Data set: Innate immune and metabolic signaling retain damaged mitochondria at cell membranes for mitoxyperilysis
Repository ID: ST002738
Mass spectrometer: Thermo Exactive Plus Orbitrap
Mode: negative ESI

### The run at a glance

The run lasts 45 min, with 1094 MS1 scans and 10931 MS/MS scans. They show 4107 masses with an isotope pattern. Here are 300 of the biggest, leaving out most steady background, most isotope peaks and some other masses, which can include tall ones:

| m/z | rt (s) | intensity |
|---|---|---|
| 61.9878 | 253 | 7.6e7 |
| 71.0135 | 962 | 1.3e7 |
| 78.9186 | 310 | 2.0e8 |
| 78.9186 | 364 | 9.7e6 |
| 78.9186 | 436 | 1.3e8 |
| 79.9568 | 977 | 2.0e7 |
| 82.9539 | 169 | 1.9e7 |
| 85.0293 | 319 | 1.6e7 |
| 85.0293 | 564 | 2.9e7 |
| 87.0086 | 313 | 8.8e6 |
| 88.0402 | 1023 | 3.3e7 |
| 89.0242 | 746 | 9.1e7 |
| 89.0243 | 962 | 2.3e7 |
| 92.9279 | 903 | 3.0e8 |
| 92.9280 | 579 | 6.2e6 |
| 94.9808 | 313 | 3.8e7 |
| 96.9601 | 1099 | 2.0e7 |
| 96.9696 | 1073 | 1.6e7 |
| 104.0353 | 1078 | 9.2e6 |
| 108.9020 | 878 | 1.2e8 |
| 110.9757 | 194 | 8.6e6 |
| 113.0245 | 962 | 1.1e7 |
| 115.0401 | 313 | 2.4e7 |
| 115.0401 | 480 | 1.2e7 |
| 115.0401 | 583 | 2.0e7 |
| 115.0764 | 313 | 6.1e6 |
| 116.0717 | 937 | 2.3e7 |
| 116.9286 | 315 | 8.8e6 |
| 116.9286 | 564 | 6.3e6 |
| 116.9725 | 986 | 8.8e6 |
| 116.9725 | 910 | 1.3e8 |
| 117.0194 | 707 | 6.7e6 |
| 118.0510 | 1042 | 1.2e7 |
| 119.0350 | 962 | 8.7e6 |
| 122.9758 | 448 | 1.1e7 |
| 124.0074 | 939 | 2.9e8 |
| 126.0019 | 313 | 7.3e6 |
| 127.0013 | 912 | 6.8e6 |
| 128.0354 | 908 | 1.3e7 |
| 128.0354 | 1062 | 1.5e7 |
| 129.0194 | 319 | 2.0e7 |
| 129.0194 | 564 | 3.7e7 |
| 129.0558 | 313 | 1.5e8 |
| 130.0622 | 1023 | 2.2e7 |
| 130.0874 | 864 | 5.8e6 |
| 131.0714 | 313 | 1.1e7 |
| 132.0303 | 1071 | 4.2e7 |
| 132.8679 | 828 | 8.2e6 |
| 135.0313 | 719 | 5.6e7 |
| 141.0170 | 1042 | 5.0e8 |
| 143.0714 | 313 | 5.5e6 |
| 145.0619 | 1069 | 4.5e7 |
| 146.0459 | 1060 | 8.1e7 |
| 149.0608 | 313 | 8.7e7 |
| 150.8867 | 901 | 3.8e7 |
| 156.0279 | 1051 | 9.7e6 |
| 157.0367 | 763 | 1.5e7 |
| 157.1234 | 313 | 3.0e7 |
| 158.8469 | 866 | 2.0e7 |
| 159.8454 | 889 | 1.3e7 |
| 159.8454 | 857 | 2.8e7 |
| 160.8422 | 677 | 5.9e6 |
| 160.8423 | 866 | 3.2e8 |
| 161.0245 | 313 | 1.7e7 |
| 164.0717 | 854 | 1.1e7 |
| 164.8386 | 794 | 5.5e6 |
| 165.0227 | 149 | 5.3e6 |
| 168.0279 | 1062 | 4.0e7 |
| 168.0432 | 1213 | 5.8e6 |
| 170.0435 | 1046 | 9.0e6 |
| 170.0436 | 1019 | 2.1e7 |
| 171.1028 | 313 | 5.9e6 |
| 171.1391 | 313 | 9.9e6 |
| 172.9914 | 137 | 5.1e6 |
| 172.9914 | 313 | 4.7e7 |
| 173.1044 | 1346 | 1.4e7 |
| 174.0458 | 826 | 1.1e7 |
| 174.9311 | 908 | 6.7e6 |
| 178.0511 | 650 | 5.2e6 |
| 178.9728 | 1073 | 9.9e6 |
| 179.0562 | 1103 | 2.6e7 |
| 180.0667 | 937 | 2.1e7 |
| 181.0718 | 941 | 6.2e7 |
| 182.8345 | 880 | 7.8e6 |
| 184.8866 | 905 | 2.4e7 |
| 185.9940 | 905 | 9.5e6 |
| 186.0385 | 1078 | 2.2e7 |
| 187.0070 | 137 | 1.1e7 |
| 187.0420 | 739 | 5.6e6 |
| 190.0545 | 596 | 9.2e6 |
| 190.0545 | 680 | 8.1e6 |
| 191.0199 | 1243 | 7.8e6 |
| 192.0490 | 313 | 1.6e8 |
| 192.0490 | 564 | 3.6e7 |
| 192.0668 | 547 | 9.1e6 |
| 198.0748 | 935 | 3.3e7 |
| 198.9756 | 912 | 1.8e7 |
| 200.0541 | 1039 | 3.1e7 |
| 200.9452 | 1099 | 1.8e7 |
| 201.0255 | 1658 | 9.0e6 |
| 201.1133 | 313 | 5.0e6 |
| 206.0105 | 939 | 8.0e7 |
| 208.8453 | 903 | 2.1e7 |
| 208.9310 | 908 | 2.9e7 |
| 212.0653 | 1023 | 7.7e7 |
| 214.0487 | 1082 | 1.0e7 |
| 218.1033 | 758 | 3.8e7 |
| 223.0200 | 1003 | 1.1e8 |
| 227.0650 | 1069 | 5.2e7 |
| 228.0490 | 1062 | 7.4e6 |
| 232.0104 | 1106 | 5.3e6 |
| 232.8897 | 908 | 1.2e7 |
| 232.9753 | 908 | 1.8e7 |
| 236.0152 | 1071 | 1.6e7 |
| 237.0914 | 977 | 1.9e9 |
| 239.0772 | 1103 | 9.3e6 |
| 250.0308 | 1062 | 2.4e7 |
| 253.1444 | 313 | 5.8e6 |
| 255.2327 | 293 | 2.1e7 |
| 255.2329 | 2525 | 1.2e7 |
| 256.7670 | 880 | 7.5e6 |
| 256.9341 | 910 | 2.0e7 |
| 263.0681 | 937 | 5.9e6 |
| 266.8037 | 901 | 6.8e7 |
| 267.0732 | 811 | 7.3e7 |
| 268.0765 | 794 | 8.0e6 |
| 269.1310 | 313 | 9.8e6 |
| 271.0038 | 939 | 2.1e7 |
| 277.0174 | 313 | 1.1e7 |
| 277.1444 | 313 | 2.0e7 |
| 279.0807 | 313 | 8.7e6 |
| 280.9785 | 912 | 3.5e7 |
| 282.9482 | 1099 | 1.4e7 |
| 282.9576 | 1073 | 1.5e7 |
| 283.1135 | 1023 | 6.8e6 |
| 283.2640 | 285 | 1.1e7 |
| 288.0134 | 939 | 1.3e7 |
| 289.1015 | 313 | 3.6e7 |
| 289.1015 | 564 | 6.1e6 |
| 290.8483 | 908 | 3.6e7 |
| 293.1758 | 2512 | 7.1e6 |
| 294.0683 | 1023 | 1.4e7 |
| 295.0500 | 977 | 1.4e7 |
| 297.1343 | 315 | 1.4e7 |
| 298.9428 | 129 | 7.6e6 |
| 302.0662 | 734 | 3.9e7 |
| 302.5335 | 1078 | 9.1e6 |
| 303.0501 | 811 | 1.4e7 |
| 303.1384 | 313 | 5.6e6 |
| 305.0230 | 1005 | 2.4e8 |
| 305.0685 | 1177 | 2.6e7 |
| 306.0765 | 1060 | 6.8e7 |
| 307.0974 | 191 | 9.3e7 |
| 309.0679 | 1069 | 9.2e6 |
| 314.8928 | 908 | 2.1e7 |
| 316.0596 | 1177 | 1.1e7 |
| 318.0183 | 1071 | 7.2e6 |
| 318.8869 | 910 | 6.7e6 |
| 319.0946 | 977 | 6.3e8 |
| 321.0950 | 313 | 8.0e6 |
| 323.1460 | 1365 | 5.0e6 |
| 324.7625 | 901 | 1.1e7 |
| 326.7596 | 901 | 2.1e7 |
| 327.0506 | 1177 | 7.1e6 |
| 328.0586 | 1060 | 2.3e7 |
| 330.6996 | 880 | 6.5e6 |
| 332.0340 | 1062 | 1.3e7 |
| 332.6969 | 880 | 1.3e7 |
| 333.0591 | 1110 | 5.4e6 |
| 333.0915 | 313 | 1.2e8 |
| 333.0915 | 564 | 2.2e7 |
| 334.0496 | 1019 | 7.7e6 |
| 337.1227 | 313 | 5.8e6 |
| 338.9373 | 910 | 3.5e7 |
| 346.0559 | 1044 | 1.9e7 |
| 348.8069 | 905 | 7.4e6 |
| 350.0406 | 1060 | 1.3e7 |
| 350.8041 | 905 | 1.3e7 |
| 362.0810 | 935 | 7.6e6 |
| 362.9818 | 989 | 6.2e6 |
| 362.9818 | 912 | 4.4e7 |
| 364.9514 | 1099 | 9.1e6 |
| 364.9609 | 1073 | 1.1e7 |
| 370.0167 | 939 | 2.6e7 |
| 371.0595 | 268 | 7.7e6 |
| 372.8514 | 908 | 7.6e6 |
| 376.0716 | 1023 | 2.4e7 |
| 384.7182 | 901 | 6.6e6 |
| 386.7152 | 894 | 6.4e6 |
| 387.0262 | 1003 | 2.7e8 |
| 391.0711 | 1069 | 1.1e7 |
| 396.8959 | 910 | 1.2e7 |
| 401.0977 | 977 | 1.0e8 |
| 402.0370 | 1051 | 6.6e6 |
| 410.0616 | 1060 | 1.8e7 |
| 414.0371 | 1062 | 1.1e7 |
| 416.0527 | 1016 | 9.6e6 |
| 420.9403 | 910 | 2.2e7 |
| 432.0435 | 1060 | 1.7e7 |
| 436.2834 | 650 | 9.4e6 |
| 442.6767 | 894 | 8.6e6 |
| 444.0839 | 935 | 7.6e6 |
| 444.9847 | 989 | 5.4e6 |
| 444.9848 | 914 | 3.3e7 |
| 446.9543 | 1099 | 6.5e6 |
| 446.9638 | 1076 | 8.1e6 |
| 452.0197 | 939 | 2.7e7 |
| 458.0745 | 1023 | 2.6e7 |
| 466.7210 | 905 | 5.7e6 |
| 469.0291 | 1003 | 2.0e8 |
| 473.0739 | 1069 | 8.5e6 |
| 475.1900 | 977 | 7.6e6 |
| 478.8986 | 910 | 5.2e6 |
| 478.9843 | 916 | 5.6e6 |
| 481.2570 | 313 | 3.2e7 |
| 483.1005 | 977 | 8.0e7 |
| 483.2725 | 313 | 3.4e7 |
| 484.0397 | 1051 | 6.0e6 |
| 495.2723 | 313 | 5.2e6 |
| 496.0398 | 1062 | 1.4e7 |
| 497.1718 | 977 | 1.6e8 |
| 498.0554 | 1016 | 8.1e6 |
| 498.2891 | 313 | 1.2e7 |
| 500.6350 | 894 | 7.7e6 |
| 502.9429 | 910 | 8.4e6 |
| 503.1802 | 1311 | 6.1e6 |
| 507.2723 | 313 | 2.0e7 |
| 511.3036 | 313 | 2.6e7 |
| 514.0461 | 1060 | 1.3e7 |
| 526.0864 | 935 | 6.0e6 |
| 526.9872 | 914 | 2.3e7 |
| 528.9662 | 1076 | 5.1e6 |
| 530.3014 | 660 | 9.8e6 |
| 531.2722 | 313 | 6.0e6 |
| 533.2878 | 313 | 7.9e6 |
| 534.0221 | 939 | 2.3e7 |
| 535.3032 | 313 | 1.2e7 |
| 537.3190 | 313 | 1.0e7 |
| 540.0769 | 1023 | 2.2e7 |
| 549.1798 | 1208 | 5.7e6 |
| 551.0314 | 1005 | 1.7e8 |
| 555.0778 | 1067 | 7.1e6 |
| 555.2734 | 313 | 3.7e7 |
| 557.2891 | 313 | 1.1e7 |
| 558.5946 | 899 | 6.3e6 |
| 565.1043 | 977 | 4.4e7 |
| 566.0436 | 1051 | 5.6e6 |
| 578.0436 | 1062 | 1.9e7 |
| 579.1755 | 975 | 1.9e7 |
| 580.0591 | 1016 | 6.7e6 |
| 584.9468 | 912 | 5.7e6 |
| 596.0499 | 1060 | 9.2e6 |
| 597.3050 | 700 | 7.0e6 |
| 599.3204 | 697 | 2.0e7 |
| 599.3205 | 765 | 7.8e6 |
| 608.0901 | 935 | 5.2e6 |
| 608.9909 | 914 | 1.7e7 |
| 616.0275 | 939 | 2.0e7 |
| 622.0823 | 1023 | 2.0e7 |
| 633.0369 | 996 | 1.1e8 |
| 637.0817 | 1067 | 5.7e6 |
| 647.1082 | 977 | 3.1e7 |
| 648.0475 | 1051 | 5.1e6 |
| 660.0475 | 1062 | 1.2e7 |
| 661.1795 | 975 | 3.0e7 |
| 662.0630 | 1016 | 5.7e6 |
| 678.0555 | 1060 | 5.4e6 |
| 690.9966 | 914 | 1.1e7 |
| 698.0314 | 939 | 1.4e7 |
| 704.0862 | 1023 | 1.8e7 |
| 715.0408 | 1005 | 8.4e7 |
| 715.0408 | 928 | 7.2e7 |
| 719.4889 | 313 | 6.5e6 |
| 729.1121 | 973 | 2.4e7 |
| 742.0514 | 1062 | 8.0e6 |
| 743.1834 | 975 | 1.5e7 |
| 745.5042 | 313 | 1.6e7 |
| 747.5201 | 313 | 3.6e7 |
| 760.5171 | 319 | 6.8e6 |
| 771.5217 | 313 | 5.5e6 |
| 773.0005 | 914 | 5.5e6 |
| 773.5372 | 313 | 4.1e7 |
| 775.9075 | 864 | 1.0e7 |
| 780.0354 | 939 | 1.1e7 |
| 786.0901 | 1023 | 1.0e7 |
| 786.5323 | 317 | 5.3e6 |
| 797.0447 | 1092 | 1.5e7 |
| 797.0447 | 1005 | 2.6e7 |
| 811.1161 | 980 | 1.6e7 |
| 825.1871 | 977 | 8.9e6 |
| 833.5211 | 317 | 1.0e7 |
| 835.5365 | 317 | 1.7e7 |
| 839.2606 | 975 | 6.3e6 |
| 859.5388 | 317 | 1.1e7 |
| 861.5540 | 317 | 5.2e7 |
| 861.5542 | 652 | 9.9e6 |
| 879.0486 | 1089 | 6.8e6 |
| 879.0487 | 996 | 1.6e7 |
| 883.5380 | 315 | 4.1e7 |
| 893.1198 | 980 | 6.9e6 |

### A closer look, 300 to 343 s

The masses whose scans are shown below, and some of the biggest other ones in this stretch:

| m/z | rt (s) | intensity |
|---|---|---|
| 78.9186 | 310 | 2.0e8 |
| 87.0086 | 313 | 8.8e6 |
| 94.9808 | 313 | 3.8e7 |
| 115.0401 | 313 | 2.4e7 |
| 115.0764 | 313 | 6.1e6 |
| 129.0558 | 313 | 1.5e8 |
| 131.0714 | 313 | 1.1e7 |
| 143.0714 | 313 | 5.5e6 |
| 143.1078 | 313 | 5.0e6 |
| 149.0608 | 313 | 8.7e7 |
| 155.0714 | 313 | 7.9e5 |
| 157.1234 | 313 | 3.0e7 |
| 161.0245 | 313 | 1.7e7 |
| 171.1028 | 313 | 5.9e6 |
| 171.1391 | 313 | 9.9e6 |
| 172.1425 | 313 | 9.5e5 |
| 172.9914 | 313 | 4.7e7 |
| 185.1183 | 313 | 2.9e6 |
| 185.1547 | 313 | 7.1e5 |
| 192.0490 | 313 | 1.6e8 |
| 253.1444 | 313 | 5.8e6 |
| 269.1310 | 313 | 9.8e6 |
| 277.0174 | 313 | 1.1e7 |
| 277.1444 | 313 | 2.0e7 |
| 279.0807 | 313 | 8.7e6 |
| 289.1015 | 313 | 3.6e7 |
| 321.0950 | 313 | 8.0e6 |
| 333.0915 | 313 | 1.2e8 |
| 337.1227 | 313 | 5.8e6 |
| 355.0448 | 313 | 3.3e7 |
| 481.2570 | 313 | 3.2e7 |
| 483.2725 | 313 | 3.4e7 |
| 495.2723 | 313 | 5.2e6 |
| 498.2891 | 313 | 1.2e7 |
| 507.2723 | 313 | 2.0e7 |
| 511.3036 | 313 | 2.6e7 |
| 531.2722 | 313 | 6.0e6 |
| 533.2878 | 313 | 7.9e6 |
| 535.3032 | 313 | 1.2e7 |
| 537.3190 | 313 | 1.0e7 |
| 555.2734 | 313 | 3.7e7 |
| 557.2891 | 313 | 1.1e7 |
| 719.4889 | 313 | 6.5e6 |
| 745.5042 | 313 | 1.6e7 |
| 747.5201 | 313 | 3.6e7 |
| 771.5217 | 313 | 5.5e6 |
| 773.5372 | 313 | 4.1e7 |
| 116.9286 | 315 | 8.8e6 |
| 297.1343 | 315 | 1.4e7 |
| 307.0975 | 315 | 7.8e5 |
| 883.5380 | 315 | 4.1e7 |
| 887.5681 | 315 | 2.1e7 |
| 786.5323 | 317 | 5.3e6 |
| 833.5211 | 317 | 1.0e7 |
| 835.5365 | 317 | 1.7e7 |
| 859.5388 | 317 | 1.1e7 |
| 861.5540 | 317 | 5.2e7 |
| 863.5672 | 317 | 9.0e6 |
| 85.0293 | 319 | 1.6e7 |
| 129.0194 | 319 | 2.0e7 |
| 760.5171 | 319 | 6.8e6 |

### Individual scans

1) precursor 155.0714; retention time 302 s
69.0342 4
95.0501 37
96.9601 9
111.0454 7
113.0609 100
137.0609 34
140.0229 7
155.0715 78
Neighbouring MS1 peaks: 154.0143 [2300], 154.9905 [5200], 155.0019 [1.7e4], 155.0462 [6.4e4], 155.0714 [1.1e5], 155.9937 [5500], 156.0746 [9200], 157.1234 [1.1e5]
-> Composition C8H11O3-; not identified further.
Peak assignments: m/z 69.0342 C4H5O-; m/z 95.0501 C6H7O-; m/z 111.0454 C6H7O2-; m/z 113.0609 C6H9O2-; m/z 137.0609 C8H9O2-; m/z 155.0715 C8H11O3- precursor

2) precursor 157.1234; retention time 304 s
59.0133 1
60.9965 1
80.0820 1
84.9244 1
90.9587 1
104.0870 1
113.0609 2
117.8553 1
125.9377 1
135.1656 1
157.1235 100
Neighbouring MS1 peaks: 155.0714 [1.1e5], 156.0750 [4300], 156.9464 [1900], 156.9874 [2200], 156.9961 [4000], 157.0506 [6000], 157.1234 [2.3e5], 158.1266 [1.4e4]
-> Likely formula C9H18O2 ([M-H]-, ion C9H17O2-).

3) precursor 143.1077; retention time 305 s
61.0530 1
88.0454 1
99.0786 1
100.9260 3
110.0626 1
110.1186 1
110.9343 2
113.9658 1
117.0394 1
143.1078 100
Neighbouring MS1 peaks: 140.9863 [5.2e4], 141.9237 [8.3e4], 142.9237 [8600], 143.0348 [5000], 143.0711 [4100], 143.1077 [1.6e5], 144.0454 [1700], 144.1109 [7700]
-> Likely formula C8H16O2 ([M-H]-, ion C8H15O2-).

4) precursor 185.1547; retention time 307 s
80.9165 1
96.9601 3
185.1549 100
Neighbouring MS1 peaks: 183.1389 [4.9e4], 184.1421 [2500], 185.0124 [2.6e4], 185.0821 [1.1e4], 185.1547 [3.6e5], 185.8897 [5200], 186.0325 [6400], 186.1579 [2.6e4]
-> Ion formula probably C11H21O2-. A better scan would help confirm this.

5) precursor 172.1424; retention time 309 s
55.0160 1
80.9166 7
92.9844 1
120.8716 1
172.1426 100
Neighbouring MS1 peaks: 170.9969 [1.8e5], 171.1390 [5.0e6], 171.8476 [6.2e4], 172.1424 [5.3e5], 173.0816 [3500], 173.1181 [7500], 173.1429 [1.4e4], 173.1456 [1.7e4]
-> Ion formula probably C10H19O2-. The selected precursor is its M+1 isotope peak.

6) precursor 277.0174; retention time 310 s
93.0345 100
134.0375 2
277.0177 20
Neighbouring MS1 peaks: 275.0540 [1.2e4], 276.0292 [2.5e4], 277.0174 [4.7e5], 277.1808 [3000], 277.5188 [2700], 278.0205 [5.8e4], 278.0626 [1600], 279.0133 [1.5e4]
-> Likely formula C13H10O5S ([M-H]-, ion C13H9O5S-).
Candidates for C13H10O5S [M-H]-, with the chance of each: 2-phenoxycarbonylbenzenesulfonic acid, O=C(Oc1ccccc1)c1ccccc1S(=O)(=O)O (31%); 4-phenoxycarbonylbenzenesulfonic acid, O=C(Oc1ccccc1)c1ccc(S(=O)(=O)O)cc1 (8%); not listed (61%)
Peak assignments: m/z 93.0345 C6H5O-; m/z 277.0177 C13H9O5S- precursor

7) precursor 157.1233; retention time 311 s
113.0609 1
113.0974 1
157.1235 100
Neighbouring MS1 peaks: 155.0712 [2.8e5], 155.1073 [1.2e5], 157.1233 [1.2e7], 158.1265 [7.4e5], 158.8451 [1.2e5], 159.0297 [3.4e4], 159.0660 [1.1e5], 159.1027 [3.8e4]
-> Composition C9H17O2-; not identified further. A better scan would help confirm this.
Peak assignments: m/z 113.0609 C6H9O2-; m/z 113.0974 C7H13O-; m/z 157.1235 C9H17O2- precursor

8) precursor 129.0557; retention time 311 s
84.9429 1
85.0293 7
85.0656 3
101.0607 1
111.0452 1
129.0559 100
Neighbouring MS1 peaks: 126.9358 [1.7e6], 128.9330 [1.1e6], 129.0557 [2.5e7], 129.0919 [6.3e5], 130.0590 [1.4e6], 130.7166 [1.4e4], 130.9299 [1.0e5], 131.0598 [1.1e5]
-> Composition C6H9O3-; not identified further.
Peak assignments: m/z 85.0293 C4H5O2-; m/z 85.0656 C5H9O-; m/z 101.0607 C5H9O2-; m/z 111.0452 C6H7O2-; m/z 129.0559 C6H9O3- precursor

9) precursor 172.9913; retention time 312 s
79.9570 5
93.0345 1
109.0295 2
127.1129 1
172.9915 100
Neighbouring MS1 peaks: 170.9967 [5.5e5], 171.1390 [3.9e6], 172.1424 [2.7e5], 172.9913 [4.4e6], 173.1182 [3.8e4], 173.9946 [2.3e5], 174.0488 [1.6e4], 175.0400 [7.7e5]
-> Likely formula C6H6O4S ([M-H]-, ion C6H5O4S-). Likely class: Benzene and substituted derivatives.
Candidates for C6H6O4S [M-H]-, with the chance of each: Phenolsulfonic acid, O=S(=O)(O)c1ccc(O)cc1 (26%); O-phenolsulfonic acid, O=S(=O)(O)c1ccccc1O (23%); m-Phenolsulfonic acid, O=S(=O)(O)c1cccc(O)c1 (10%); not listed (41%)
Peak assignments: m/z 93.0345 C6H5O-; m/z 109.0295 C6H5O2-; m/z 172.9915 C6H5O4S- precursor

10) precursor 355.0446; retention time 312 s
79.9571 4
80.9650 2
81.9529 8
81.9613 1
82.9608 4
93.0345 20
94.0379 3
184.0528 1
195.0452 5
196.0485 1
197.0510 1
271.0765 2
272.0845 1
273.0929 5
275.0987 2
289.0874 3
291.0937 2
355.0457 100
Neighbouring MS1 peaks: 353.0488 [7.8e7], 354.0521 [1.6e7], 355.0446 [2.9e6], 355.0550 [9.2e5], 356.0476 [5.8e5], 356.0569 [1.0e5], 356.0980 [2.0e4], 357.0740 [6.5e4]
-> Ion formula probably C18H11O8-.

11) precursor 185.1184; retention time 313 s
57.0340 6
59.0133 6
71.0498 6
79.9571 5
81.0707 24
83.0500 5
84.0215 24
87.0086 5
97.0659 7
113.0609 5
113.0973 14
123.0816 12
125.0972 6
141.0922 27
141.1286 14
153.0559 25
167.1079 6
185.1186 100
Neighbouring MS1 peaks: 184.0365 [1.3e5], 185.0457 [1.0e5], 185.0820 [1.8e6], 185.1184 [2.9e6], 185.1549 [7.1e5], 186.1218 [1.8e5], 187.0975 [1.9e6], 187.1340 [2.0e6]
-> Composition C10H17O3-; not identified further.
Peak assignments: m/z 57.0340 C3H5O-; m/z 59.0133 C2H3O2-; m/z 71.0498 C4H7O-; m/z 81.0707 C6H9-; m/z 83.0500 C5H7O-; m/z 87.0086 C3H3O3-; m/z 97.0659 C6H9O-; m/z 113.0609 C6H9O2-; m/z 113.0973 C7H13O-; m/z 123.0816 C8H11O-; m/z 125.0972 C8H13O-; m/z 141.0922 C8H13O2-; m/z 141.1286 C9H17O-; m/z 167.1079 C10H15O2-; m/z 185.1186 C10H17O3- precursor

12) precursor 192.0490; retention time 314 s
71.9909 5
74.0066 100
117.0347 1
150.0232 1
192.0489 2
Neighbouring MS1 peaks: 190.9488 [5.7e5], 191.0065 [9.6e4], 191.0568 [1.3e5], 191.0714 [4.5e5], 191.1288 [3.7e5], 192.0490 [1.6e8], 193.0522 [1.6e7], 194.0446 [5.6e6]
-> Likely formula C10H11NOS ([M-H]-, ion C10H10NOS-). Likely class: Benzene and substituted derivatives.
Candidates for C10H11NOS [M-H]-, with the chance of each: N-ethanethioyl-2-phenylacetamide, CC(=S)NC(=O)Cc1ccccc1 (20%); O=C(Cc1ccccc1)NC=CS (in silico) (10%); not listed (70%)
Peak assignments: m/z 71.9909 C2H2NS-; m/z 74.0066 C2H4NS-; m/z 192.0489 C10H10NOS- precursor

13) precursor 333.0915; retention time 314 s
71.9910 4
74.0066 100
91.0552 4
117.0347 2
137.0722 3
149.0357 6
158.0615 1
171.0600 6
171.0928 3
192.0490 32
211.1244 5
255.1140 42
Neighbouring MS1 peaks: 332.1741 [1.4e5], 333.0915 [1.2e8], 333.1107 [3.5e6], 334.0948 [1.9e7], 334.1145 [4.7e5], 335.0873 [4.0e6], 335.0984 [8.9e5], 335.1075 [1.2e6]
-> Level 2: Penicillin G | C16H18N2O4S | [M-H]- | CC1(C)SC2C(NC(=O)Cc3ccccc3)C(=O)N2C1C(=O)O Isomers are not excluded. (Carboxylic acids and derivatives).
Peak assignments: m/z 71.9910 C2H2NS-; m/z 74.0066 C2H4NS-; m/z 91.0552 C7H7- from *Cc1ccccc1; m/z 117.0347 C8H5O- from *C(=O)Cc1ccccc1; m/z 149.0357 C7H5N2O2-; m/z 158.0615 C10H8NO-; m/z 171.0600 C7H11N2OS-; m/z 192.0490 C10H10NOS-; m/z 211.1244 C14H15N2-; m/z 255.1140 C15H15N2O2-

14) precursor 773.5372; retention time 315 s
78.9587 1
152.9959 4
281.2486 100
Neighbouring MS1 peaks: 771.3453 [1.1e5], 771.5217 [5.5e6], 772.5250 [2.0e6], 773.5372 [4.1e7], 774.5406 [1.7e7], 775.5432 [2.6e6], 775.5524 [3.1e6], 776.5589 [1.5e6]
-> Likely formula C42H79O10P ([M-H]-, ion C42H78O10P-). Likely class: Glycerophospholipids.
Peak assignments: m/z 281.2486 C18H33O2-

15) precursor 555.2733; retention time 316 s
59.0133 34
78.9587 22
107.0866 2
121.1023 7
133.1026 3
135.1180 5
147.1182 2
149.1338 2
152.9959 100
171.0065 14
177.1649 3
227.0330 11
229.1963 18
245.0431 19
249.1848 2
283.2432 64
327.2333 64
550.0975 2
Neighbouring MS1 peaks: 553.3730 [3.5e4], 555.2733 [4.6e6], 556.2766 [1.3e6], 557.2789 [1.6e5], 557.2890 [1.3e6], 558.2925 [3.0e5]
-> [M-H]- of LPG 22:6, C28H45O9P (rule-based lipid annotation).
Peak assignments: m/z 59.0133 C2H3O2-; m/z 78.9587 O3P-; m/z 121.1023 C9H13-; m/z 135.1180 C10H15-; m/z 152.9959 C3H6O5P-; m/z 171.0065 C3H8O6P-; m/z 227.0330 C6H12O7P-; m/z 229.1963 C17H25-; m/z 245.0431 C6H14O8P-; m/z 283.2432 C21H31-; m/z 327.2333 C22H31O2-

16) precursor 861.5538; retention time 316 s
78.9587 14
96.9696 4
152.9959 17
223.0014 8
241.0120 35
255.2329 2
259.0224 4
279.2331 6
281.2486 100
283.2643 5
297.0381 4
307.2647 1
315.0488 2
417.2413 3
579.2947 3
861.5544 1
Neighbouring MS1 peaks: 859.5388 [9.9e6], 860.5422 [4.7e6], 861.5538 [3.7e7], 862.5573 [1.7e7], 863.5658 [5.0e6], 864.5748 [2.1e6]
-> PI 18:1_18:1, C45H83O13P, [M-H]-; phosphatidylinositol by its class-specific fragments.
Peak assignments: m/z 78.9587 O3P-; m/z 96.9696 H2O4P-; m/z 152.9959 C3H6O5P-; m/z 223.0014 C6H8O7P-; m/z 241.0120 C6H10O8P-; m/z 279.2331 C18H31O2-; m/z 281.2486 C18H33O2-; m/z 283.2643 C18H35O2-; m/z 861.5544 C45H82O13P- precursor

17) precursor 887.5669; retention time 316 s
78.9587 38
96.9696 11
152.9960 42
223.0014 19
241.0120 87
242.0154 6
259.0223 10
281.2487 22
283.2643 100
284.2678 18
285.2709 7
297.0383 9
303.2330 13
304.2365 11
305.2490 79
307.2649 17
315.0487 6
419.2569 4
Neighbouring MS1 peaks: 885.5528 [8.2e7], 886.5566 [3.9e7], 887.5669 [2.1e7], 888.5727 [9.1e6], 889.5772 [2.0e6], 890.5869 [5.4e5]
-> PI 18:0_20:3, C47H85O13P, [M-H]-; phosphatidylinositol by its class-specific fragments. Double-bond positions are not determined.
Peak assignments: m/z 78.9587 O3P-; m/z 96.9696 H2O4P-; m/z 152.9960 C3H6O5P-; m/z 223.0014 C6H8O7P-; m/z 241.0120 C6H10O8P-; m/z 259.0223 C6H12O9P-; m/z 281.2487 C18H33O2-; m/z 283.2643 C18H35O2-; m/z 297.0383 C9H14O9P-; m/z 303.2330 C20H31O2-; m/z 305.2490 C20H33O2-; m/z 307.2649 C20H35O2-; m/z 315.0487 C9H16O10P-; m/z 419.2569 C21H40O6P-

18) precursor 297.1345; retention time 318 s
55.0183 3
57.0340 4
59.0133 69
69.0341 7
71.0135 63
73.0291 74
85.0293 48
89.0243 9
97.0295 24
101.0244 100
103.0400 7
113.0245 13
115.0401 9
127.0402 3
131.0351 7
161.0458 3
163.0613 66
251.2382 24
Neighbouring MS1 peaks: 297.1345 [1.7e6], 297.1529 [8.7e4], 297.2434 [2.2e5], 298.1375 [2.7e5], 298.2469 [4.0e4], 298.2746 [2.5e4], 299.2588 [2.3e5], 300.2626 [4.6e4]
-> Likely formula C15H22O6 ([M-H]-, ion C15H21O6-).
Peak assignments: m/z 57.0340 C3H5O-; m/z 59.0133 C2H3O2-; m/z 69.0341 C4H5O-; m/z 71.0135 C3H3O2-; m/z 73.0291 C3H5O2-; m/z 85.0293 C4H5O2-; m/z 89.0243 C3H5O3-; m/z 97.0295 C5H5O2-; m/z 101.0244 C4H5O3-; m/z 103.0400 C4H7O3-; m/z 113.0245 C5H5O3-; m/z 115.0401 C5H7O3-; m/z 131.0351 C5H7O4-; m/z 163.0613 C6H11O5-

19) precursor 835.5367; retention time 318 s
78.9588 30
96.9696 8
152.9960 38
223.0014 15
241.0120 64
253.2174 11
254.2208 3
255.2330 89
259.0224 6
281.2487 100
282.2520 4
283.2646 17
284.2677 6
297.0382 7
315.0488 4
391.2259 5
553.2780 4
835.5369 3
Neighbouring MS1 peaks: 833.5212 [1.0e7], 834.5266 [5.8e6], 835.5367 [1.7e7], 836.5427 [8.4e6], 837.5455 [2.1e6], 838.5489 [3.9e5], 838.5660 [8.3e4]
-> The fragments point to phosphatidylinositol: PI 16:0_18:1, C43H81O13P, [M-H]-.
Peak assignments: m/z 78.9588 O3P-; m/z 96.9696 H2O4P-; m/z 152.9960 C3H6O5P-; m/z 223.0014 C6H8O7P-; m/z 241.0120 C6H10O8P-; m/z 253.2174 C16H29O2-; m/z 255.2330 C16H31O2-; m/z 259.0224 C6H12O9P-; m/z 281.2487 C18H33O2-; m/z 283.2646 C18H35O2-; m/z 297.0382 C9H14O9P-; m/z 391.2259 C19H36O6P-; m/z 835.5369 C43H80O13P- precursor

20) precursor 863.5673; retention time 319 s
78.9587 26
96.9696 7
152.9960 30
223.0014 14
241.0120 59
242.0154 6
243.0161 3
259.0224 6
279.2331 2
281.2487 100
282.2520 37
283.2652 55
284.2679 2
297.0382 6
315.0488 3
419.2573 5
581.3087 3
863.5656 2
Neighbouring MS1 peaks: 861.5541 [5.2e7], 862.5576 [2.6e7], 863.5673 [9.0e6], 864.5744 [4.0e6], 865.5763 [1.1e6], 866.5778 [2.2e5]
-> Level 3: PI 18:0_18:1 | C45H85O13P | [M-H]-.
Peak assignments: m/z 78.9587 O3P-; m/z 96.9696 H2O4P-; m/z 152.9960 C3H6O5P-; m/z 223.0014 C6H8O7P-; m/z 241.0120 C6H10O8P-; m/z 259.0224 C6H12O9P-; m/z 281.2487 C18H33O2-; m/z 283.2652 C18H35O2-; m/z 297.0382 C9H14O9P-; m/z 419.2573 C21H40O6P-; m/z 863.5656 C45H84O13P- precursor

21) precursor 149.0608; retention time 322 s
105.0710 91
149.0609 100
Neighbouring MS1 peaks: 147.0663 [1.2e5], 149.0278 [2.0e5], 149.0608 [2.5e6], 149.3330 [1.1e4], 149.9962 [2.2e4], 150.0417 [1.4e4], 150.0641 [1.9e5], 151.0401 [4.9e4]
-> Likely formula C9H10O2 ([M-H]-, ion C9H9O2-). A better scan would help confirm this.
Peak assignments: m/z 105.0710 C8H9-; m/z 149.0609 C9H9O2- precursor

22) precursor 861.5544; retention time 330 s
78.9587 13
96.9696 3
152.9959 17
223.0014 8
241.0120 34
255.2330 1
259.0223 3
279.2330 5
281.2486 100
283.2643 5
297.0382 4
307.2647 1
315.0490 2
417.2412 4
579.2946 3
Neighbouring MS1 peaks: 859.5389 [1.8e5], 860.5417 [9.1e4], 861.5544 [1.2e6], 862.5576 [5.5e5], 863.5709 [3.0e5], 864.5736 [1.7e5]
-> Likely formula C45H83O13P ([M-H]-, ion C45H82O13P-).
Peak assignments: m/z 78.9587 O3P-; m/z 152.9959 C3H6O5P-; m/z 223.0014 C6H8O7P-; m/z 241.0120 C6H10O8P-; m/z 279.2330 C18H31O2-; m/z 281.2486 C18H33O2-; m/z 283.2643 C18H35O2-

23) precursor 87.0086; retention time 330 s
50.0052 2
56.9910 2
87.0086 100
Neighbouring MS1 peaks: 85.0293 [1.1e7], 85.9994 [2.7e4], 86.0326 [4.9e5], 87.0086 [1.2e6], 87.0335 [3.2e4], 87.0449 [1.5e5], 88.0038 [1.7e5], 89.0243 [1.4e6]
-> Composition C3H3O3-; not identified further. May be an in-source fragment.

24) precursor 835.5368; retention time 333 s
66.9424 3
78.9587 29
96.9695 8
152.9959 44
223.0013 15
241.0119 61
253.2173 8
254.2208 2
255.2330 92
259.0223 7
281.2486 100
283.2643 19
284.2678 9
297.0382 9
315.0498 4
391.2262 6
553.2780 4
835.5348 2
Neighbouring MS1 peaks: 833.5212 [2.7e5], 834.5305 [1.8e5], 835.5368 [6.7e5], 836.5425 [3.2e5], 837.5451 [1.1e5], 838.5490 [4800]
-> [M-H]- of PI 16:0_18:1, C43H81O13P (rule-based lipid annotation).
Peak assignments: m/z 78.9587 O3P-; m/z 96.9695 H2O4P-; m/z 152.9959 C3H6O5P-; m/z 223.0013 C6H8O7P-; m/z 241.0119 C6H10O8P-; m/z 253.2173 C16H29O2-; m/z 255.2330 C16H31O2-; m/z 259.0223 C6H12O9P-; m/z 281.2486 C18H33O2-; m/z 283.2643 C18H35O2-; m/z 297.0382 C9H14O9P-; m/z 391.2262 C19H36O6P-; m/z 553.2780 C25H46O11P-; m/z 835.5348 C43H80O13P- precursor

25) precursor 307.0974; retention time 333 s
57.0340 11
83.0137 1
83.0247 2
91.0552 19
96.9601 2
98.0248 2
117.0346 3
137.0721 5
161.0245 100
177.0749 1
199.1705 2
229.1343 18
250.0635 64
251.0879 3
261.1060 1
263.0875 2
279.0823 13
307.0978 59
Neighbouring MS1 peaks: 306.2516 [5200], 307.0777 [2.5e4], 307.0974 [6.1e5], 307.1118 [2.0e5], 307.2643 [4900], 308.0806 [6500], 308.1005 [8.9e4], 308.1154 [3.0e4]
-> Likely formula C19H16O4 ([M-H]-, ion C19H15O4-). Likely class: Coumarins and derivatives.
Peak assignments: m/z 57.0340 C3H5O-; m/z 91.0552 C7H7-; m/z 161.0245 C9H5O3-; m/z 250.0635 C16H10O3-•; m/z 307.0978 C19H15O4- precursor

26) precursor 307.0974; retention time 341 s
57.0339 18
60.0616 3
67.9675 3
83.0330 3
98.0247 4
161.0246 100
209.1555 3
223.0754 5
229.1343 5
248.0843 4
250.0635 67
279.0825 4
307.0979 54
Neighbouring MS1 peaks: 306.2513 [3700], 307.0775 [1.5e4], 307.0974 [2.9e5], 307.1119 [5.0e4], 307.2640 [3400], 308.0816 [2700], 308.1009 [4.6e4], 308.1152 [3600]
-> Likely formula C19H16O4 ([M-H]-, ion C19H15O4-). Likely class: Coumarins and derivatives.
Peak assignments: m/z 57.0339 C3H5O-; m/z 161.0246 C9H5O3-; m/z 250.0635 C16H10O3-•; m/z 307.0979 C19H15O4- precursor

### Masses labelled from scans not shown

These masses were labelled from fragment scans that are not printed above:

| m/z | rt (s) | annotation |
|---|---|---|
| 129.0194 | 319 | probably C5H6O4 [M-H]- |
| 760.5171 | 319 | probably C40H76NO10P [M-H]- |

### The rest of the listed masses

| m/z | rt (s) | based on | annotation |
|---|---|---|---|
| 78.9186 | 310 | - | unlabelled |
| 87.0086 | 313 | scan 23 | probably C3H3O3- |
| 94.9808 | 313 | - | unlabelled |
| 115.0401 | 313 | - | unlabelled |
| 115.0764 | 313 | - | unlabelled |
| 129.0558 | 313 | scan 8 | C6H9O3- |
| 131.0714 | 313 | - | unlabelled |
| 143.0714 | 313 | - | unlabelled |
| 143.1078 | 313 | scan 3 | probably C8H16O2 [M-H]- |
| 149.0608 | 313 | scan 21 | probably C9H10O2 [M-H]- |
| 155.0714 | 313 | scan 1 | C8H11O3- |
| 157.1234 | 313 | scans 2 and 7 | probably C9H18O2 [M-H]- |
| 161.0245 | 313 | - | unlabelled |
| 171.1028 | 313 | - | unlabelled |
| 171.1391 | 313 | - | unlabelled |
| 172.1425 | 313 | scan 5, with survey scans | probably an isotope peak of 171.1391 |
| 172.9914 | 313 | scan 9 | probably C6H6O4S [M-H]- |
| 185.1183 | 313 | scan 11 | C10H17O3- |
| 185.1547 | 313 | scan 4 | tentatively C11H21O2- |
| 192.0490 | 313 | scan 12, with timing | C10H10NOS-, probably an in-source fragment of the molecule that gives 333.0915 (putatively Penicillin G) |
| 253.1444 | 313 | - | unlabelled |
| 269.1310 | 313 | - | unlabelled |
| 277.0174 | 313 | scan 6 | probably C13H10O5S [M-H]- |
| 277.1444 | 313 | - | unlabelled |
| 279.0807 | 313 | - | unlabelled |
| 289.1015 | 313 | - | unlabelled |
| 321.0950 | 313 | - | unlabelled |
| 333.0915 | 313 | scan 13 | putatively Penicillin G, C16H18N2O4S [M-H]- |
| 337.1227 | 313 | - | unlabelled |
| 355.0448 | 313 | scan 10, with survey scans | probably an isotope peak of 353.0490, and not the ion that its scan alone suggests |
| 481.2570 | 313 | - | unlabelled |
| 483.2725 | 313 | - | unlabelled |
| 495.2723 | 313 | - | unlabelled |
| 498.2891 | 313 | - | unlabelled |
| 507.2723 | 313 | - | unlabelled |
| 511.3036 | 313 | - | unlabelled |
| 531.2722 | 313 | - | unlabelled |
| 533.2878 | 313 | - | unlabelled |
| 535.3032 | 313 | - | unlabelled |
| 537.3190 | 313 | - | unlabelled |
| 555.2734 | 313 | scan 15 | LPG 22:6, C28H45O9P [M-H]- |
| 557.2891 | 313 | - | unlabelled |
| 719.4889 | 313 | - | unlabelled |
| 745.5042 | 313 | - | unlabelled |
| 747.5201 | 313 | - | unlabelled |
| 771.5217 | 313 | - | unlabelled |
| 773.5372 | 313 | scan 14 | probably C42H79O10P [M-H]- |
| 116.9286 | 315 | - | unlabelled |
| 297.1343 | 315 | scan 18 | probably C15H22O6 [M-H]- |
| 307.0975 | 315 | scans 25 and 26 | probably C19H16O4 [M-H]- |
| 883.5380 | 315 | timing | probably [M+Na-2H]- of the molecule that gives 861.5540 (PI 18:1_18:1) |
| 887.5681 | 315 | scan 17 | PI 18:0_20:3, C47H85O13P [M-H]- |
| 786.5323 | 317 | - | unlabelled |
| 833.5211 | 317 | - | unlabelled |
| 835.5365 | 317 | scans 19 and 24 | PI 16:0_18:1, C43H81O13P [M-H]- |
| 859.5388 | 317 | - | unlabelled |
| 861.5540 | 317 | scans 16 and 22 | PI 18:1_18:1, C45H83O13P [M-H]- |
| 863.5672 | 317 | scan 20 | PI 18:0_18:1, C45H85O13P [M-H]- |
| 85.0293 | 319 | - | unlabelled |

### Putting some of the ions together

- At 313 s, 2 masses probably come from one molecule, putatively Penicillin G (C16H18N2O4S): 333.0915 [M-H]- and 192.0490 fragment.
- At 317 s, 2 masses probably come from one molecule, PI 18:1_18:1 (C45H83O13P): 861.5540 [M-H]- and 883.5380 [M+Na-2H]-.